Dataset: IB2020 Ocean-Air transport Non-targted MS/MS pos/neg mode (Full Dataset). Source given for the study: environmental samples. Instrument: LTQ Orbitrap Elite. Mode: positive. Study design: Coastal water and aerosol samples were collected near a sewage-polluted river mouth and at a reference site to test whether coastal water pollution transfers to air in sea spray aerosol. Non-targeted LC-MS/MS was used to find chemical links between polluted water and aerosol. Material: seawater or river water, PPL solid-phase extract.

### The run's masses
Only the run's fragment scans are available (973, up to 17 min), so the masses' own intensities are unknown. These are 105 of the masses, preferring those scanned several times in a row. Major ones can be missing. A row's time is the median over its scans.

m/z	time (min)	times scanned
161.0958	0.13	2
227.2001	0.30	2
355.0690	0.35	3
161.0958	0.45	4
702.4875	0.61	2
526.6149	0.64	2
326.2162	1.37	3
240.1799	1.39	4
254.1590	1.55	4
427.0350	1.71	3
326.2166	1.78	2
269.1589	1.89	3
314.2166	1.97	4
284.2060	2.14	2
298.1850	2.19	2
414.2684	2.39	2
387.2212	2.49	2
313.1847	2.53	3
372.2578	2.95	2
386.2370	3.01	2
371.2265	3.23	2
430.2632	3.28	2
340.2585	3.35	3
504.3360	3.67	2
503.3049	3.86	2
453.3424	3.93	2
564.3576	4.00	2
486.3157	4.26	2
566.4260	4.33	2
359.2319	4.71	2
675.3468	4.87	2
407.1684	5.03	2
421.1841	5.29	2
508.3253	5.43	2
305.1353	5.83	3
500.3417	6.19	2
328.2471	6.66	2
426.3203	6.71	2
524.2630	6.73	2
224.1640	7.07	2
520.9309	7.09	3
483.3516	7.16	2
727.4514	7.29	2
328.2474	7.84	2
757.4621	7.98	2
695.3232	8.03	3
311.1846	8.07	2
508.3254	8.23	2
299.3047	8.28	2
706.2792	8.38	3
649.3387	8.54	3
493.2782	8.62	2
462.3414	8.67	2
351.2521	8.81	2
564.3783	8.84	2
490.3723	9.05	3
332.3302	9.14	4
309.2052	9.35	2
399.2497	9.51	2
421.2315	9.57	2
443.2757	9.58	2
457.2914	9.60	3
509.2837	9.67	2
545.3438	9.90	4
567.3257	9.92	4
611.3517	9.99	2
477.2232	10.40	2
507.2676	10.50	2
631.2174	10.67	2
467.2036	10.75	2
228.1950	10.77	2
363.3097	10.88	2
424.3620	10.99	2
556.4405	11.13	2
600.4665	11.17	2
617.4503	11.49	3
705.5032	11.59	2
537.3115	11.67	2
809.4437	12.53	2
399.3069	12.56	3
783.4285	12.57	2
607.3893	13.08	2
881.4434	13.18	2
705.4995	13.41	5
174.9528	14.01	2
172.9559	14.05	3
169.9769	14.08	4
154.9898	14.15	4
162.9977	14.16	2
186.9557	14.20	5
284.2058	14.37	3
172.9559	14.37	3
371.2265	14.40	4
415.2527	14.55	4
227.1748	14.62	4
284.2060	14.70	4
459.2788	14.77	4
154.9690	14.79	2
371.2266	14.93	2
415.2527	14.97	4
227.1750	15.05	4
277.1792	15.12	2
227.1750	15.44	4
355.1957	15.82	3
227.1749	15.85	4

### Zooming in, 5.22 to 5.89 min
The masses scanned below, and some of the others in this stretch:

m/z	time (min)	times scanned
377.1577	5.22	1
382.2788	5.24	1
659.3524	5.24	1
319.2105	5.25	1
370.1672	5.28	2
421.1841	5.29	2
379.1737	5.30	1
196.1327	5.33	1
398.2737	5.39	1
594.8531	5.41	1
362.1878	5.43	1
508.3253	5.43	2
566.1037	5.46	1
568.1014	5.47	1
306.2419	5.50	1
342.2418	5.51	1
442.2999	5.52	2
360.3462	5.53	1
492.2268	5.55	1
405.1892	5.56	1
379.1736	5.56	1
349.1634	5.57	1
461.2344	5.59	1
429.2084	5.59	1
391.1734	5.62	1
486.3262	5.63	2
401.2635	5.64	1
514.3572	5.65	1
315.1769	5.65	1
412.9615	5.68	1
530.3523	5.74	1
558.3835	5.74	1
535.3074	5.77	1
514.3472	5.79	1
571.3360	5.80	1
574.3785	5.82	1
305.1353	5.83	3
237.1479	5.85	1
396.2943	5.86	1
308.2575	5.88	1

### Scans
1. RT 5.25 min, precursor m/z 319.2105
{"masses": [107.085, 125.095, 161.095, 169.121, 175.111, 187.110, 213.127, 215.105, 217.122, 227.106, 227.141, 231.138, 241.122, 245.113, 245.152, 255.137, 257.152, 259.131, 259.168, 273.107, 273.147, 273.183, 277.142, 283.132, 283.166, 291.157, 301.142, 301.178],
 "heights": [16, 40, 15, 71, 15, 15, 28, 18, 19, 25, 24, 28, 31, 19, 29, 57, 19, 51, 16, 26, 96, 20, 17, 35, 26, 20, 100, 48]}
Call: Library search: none. No formula scored well. By mass alone: 169.121 C10H17O2+, 125.095 C8H13O+, 107.085 C8H11+.

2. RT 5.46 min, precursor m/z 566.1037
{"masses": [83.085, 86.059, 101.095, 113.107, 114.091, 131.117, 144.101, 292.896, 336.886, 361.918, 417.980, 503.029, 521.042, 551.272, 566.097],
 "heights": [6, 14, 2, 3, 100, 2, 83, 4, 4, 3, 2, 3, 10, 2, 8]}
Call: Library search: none. No formula scored well. By mass alone: 144.101 C7H14NO2+, 114.091 C6H12NO+, 86.059 C4H8NO+, 83.085 C6H11+.

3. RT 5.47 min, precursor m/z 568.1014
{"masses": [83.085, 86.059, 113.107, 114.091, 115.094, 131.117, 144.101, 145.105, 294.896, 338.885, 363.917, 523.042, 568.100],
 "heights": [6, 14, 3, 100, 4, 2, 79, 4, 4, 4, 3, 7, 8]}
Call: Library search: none. No formula scored well. By mass alone: 144.101 C7H14NO2+, 114.091 C6H12NO+, 86.059 C4H8NO+, 83.085 C6H11+.

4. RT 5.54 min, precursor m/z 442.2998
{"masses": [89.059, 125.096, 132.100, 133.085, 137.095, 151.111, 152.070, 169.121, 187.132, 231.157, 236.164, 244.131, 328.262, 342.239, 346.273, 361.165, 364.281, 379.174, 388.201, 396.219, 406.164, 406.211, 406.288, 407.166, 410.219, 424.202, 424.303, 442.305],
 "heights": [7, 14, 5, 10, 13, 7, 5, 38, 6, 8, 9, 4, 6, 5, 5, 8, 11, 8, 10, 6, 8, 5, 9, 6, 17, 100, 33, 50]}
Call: Composition C20H44NO9+; not identified further. A better scan would help confirm this.

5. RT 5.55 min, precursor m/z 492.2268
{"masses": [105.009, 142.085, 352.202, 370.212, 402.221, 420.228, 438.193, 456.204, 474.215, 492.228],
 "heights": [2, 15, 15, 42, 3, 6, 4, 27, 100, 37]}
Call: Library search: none. No formula scored well. Losses from the precursor: H2O to 474.215, 2 H2O to 456.204. By mass alone: 142.085 C7H12NO2+.

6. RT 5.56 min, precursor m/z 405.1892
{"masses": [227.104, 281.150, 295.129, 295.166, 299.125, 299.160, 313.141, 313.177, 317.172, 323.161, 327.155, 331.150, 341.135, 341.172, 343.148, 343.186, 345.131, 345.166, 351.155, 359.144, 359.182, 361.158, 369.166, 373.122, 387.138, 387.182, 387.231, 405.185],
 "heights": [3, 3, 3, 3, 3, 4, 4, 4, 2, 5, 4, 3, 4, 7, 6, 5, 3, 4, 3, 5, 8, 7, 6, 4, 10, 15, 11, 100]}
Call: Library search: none. No formula scored well. Losses from the precursor: 2 H2O to 369.166, CH2O2 to 359.182, C2H4O2 to 345.166, CH2O2 + H2O to 341.172.

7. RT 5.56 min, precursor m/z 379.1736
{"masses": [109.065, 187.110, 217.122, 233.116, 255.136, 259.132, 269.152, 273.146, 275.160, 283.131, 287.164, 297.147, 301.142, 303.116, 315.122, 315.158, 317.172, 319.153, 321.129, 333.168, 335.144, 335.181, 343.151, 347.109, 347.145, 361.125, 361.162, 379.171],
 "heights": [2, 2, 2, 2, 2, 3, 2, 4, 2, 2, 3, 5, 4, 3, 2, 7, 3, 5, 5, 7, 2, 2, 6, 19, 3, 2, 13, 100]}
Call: C20H27O7+; most likely C20H26O7 as [M+H]+. No structure assigned. Confidence 0.89.
Peak assignments:
379.171 C20H27O7+ precursor
361.162 C20H25O6+
343.151 C20H23O5+
333.168 C19H25O5+
319.153 C18H23O5+
317.172 C19H25O4+
315.158 C19H23O4+
301.142 C18H21O4+
297.147 C19H21O3+
283.131 C18H19O3+
269.152 C18H21O2+
259.132 C16H19O3+
255.136 C17H19O2+
233.116 C14H17O3+
217.122 C14H17O2+
187.110 C13H15O+
109.065 C7H9O+

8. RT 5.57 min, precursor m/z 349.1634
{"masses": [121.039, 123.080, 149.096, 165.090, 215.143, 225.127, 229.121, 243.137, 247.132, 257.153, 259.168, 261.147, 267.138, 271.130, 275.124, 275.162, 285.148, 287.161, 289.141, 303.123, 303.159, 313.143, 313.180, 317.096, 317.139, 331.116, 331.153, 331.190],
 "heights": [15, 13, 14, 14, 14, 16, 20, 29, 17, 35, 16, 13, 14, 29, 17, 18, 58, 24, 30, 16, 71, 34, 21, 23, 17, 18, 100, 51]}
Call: C19H25O6+; most likely C19H24O6 as [M+H]+. No structure assigned.

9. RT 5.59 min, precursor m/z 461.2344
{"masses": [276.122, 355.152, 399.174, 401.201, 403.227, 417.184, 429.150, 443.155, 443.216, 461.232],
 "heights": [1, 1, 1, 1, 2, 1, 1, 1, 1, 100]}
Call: Best ion formula, uncertain: C20H38NaO10+. This ion alone may not settle the call.

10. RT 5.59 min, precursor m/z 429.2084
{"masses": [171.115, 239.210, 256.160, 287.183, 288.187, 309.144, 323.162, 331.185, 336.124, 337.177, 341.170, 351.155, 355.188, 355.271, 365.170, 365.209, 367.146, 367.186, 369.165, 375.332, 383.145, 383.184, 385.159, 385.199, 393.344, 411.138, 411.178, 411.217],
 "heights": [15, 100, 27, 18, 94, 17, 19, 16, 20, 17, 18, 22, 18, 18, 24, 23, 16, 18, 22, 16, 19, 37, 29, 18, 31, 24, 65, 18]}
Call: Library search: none. No formula scored well.

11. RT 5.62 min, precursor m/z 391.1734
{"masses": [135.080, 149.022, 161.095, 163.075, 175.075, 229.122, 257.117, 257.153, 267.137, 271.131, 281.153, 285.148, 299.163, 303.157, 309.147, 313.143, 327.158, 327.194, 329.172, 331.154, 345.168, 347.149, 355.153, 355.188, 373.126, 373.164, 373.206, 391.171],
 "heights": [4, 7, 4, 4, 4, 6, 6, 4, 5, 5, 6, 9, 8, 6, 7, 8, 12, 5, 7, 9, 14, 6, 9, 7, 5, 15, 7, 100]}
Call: C21H27O7+; most likely C21H26O7 as [M+H]+. No structure assigned.

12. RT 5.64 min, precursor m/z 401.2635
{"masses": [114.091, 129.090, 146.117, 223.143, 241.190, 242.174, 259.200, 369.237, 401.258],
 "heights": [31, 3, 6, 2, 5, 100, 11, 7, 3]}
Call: Tentatively COC(=O)CCCCCNC(=O)CCCCC(=O)NCCCCCC(=O)OC or a related isomer (C20H36N2O6, [M+H]+). Confidence 0.52.
Peak assignments:
401.258 C20H37N2O6+ precursor
369.237 C19H33N2O5+
259.200 C13H27N2O3+
242.174 C13H24NO3+
241.190 C13H25N2O2+
146.117 C7H16NO2+
114.091 C6H12NO+

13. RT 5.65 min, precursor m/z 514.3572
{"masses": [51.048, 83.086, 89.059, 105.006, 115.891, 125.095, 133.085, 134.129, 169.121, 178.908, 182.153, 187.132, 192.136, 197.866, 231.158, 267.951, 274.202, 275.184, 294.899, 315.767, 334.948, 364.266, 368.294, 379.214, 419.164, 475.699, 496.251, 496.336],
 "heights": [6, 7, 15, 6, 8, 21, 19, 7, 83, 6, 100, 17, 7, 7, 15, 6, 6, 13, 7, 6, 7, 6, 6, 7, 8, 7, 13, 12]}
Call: Best ion formula, uncertain: C24H52NO10+. This ion alone may not settle the call. Confidence 0.75.
Peak assignments:
275.184 C14H27O5+
231.158 C12H23O4+
187.132 C10H19O3+
182.153 C11H20NO+
169.121 C10H17O2+
133.085 C6H13O3+
125.095 C8H13O+
89.059 C4H9O2+
83.086 C6H11+

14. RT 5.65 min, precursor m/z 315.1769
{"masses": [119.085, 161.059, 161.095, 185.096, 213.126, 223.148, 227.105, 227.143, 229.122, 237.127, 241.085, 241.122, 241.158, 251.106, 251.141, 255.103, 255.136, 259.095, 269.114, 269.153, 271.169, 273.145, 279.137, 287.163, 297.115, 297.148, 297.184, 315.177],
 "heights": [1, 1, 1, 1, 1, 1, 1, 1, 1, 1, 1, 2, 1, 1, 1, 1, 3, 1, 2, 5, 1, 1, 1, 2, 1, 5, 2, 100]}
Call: Likely calcium adduct ion: CaC14H31N2OS+. Confidence 0.54.

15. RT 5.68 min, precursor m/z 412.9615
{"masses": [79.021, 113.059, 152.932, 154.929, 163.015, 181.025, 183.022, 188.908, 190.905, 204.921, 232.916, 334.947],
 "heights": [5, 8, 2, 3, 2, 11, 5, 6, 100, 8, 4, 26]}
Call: Reads as inorganic or metal-containing ion. Confidence 0.80.

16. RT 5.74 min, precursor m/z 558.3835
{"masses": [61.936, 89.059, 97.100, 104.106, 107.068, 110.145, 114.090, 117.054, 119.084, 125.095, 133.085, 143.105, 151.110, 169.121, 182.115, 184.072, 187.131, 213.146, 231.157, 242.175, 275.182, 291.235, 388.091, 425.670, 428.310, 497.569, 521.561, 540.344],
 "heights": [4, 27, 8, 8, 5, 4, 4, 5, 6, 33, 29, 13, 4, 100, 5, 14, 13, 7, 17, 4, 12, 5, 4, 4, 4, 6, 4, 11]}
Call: Best ion formula, uncertain: C26H56NO11+. This ion alone may not settle the call. Confidence 0.58.
Peak assignments:
231.157 C12H23O4+
213.146 C12H21O3+
187.131 C10H19O3+
182.115 C10H16NO2+
169.121 C10H17O2+
143.105 C8H15O2+
133.085 C6H13O3+
125.095 C8H13O+
119.084 C9H11+
117.054 C5H9O3+
114.090 C6H12NO+
104.106 C5H14NO+
97.100 C7H13+
89.059 C4H9O2+

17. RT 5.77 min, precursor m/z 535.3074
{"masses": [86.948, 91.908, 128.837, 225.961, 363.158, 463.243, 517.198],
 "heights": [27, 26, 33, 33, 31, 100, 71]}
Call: Composition C24H48NaO11+; not identified further. This ion alone may not settle the call.

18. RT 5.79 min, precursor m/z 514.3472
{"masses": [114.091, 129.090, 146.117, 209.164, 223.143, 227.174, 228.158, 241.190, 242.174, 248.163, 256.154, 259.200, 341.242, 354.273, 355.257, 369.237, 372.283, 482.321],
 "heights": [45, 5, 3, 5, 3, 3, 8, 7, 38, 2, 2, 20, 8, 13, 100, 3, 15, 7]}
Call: [M+H]+ of C26H47N3O7, probably COC(=O)CCCCCNC(=O)CCCCCNC(=O)CCCCCNC(=O)CCCCC(=O)OC. Confidence 0.74.
Chance of each structure for C26H47N3O7 [M+H]+:
0.74 COC(=O)CCCCCNC(=O)CCCCCNC(=O)CCCCCNC(=O)CCCCC(=O)OC
0.26 not listed
Peak assignments:
372.283 C19H38N3O4+ (*NCCCCCC(=O)NCCCCCC(=O)NCCCCCC(=O)OC)
355.257 C19H35N2O4+ (*CCCCCC(=O)NCCCCCC(=O)NCCCCCC(=O)OC)
354.273 C19H36N3O3+
341.242 C18H33N2O4+
259.200 C13H27N2O3+ (*NCCCCCC(=O)NCCCCCC(=O)OC)
242.174 C13H24NO3+ (*CCCCCC(=O)NCCCCCC(=O)OC)
241.190 C13H25N2O2+
228.158 C12H22NO3+
209.164 C12H21N2O+
129.090 C7H13O2+ (*CCCCCC(=O)OC)
114.091 C6H12NO+

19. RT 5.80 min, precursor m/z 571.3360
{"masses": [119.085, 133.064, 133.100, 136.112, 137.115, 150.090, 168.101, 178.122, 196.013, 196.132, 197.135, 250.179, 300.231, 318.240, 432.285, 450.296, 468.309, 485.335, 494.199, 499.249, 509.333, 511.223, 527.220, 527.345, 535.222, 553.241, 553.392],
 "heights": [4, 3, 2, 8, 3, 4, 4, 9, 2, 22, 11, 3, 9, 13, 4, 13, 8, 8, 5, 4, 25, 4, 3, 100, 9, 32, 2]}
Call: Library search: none. No formula scored well. Losses from the precursor: CO2 to 527.345. By mass alone: 136.112 C9H14N+.

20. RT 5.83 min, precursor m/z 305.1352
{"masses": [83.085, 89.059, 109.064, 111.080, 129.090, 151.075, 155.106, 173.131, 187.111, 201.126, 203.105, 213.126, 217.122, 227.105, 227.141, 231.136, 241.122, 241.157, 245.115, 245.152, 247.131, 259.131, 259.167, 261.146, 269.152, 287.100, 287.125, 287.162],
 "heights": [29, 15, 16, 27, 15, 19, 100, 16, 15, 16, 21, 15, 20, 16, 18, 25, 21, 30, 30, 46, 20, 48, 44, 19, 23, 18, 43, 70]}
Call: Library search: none. No formula scored well. By mass alone: 173.131 C13H17+, 155.106 C9H15O2+, 151.075 C9H11O2+, 129.090 C7H13O2+, 111.080 C7H11O+, 109.064 C7H9O+, 89.059 C4H9O2+, 83.085 C6H11+.

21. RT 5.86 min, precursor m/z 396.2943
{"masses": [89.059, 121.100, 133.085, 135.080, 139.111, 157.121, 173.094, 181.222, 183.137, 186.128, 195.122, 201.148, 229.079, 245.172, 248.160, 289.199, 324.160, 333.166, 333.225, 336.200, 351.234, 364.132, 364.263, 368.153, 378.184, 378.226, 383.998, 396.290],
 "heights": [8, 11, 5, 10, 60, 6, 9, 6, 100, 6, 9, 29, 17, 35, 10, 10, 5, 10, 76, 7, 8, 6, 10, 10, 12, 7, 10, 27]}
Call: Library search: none. Ranked ion formulas (unconfirmed): C19H42NO7+ 0.41. By mass alone: 173.094 C12H13O+, 157.121 C9H17O2+, 139.111 C9H15O+, 135.080 C9H11O+, 133.085 C6H13O3+, 121.100 C9H13+, 89.059 C4H9O2+.

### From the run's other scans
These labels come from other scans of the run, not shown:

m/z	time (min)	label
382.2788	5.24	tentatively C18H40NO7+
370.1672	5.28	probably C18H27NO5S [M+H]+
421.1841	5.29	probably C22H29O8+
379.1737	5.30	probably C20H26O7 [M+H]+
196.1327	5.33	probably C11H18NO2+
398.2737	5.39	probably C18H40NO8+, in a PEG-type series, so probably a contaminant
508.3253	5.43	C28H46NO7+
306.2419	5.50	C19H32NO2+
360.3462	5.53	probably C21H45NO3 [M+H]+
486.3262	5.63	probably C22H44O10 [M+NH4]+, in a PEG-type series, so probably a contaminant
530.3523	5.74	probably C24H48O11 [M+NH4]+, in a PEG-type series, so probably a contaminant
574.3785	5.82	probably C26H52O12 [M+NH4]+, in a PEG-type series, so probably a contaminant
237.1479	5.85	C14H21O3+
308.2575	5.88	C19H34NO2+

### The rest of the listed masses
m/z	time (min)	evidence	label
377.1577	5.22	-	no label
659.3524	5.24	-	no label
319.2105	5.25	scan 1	no label
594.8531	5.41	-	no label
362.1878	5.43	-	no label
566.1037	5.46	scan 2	no label
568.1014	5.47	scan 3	no label
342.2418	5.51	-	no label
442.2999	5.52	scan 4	probably C20H44NO9+, in a PEG-type series, so probably a contaminant
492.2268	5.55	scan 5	no label
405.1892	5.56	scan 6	no label
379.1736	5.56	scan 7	probably C20H26O7 [M+H]+
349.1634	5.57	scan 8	probably C19H24O6 [M+H]+
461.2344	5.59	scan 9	tentatively C20H38NaO10+
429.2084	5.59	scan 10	no label
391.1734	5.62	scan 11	probably C21H26O7 [M+H]+
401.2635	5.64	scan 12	tentatively COC(=O)CCCCCNC(=O)CCCCC(=O)NCCCCCC(=O)OC or an isomer, C20H36N2O6 [M+H]+, usually a lab contaminant
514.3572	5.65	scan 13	tentatively C24H52NO10+
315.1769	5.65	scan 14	probably a calcium adduct ion
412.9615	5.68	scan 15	probably an inorganic or metal-containing ion
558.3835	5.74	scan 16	tentatively C26H56NO11+
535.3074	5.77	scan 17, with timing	probably [M+Na]+ of the molecule that gives 530.3523 (C24H48O11), in a PEG-type series, so probably a contaminant
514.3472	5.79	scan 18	likely COC(=O)CCCCCNC(=O)CCCCCNC(=O)CCCCCNC(=O)CCCCC(=O)OC, C26H47N3O7 [M+H]+, usually a lab contaminant
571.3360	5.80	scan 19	no label
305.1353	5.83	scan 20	no label
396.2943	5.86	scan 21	no label

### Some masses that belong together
- At 5.74 min, 2 masses probably come from one molecule, C24H48O11, in a PEG-type series, so probably a contaminant: 530.3523 [M+NH4]+ and 535.3074 [M+Na]+.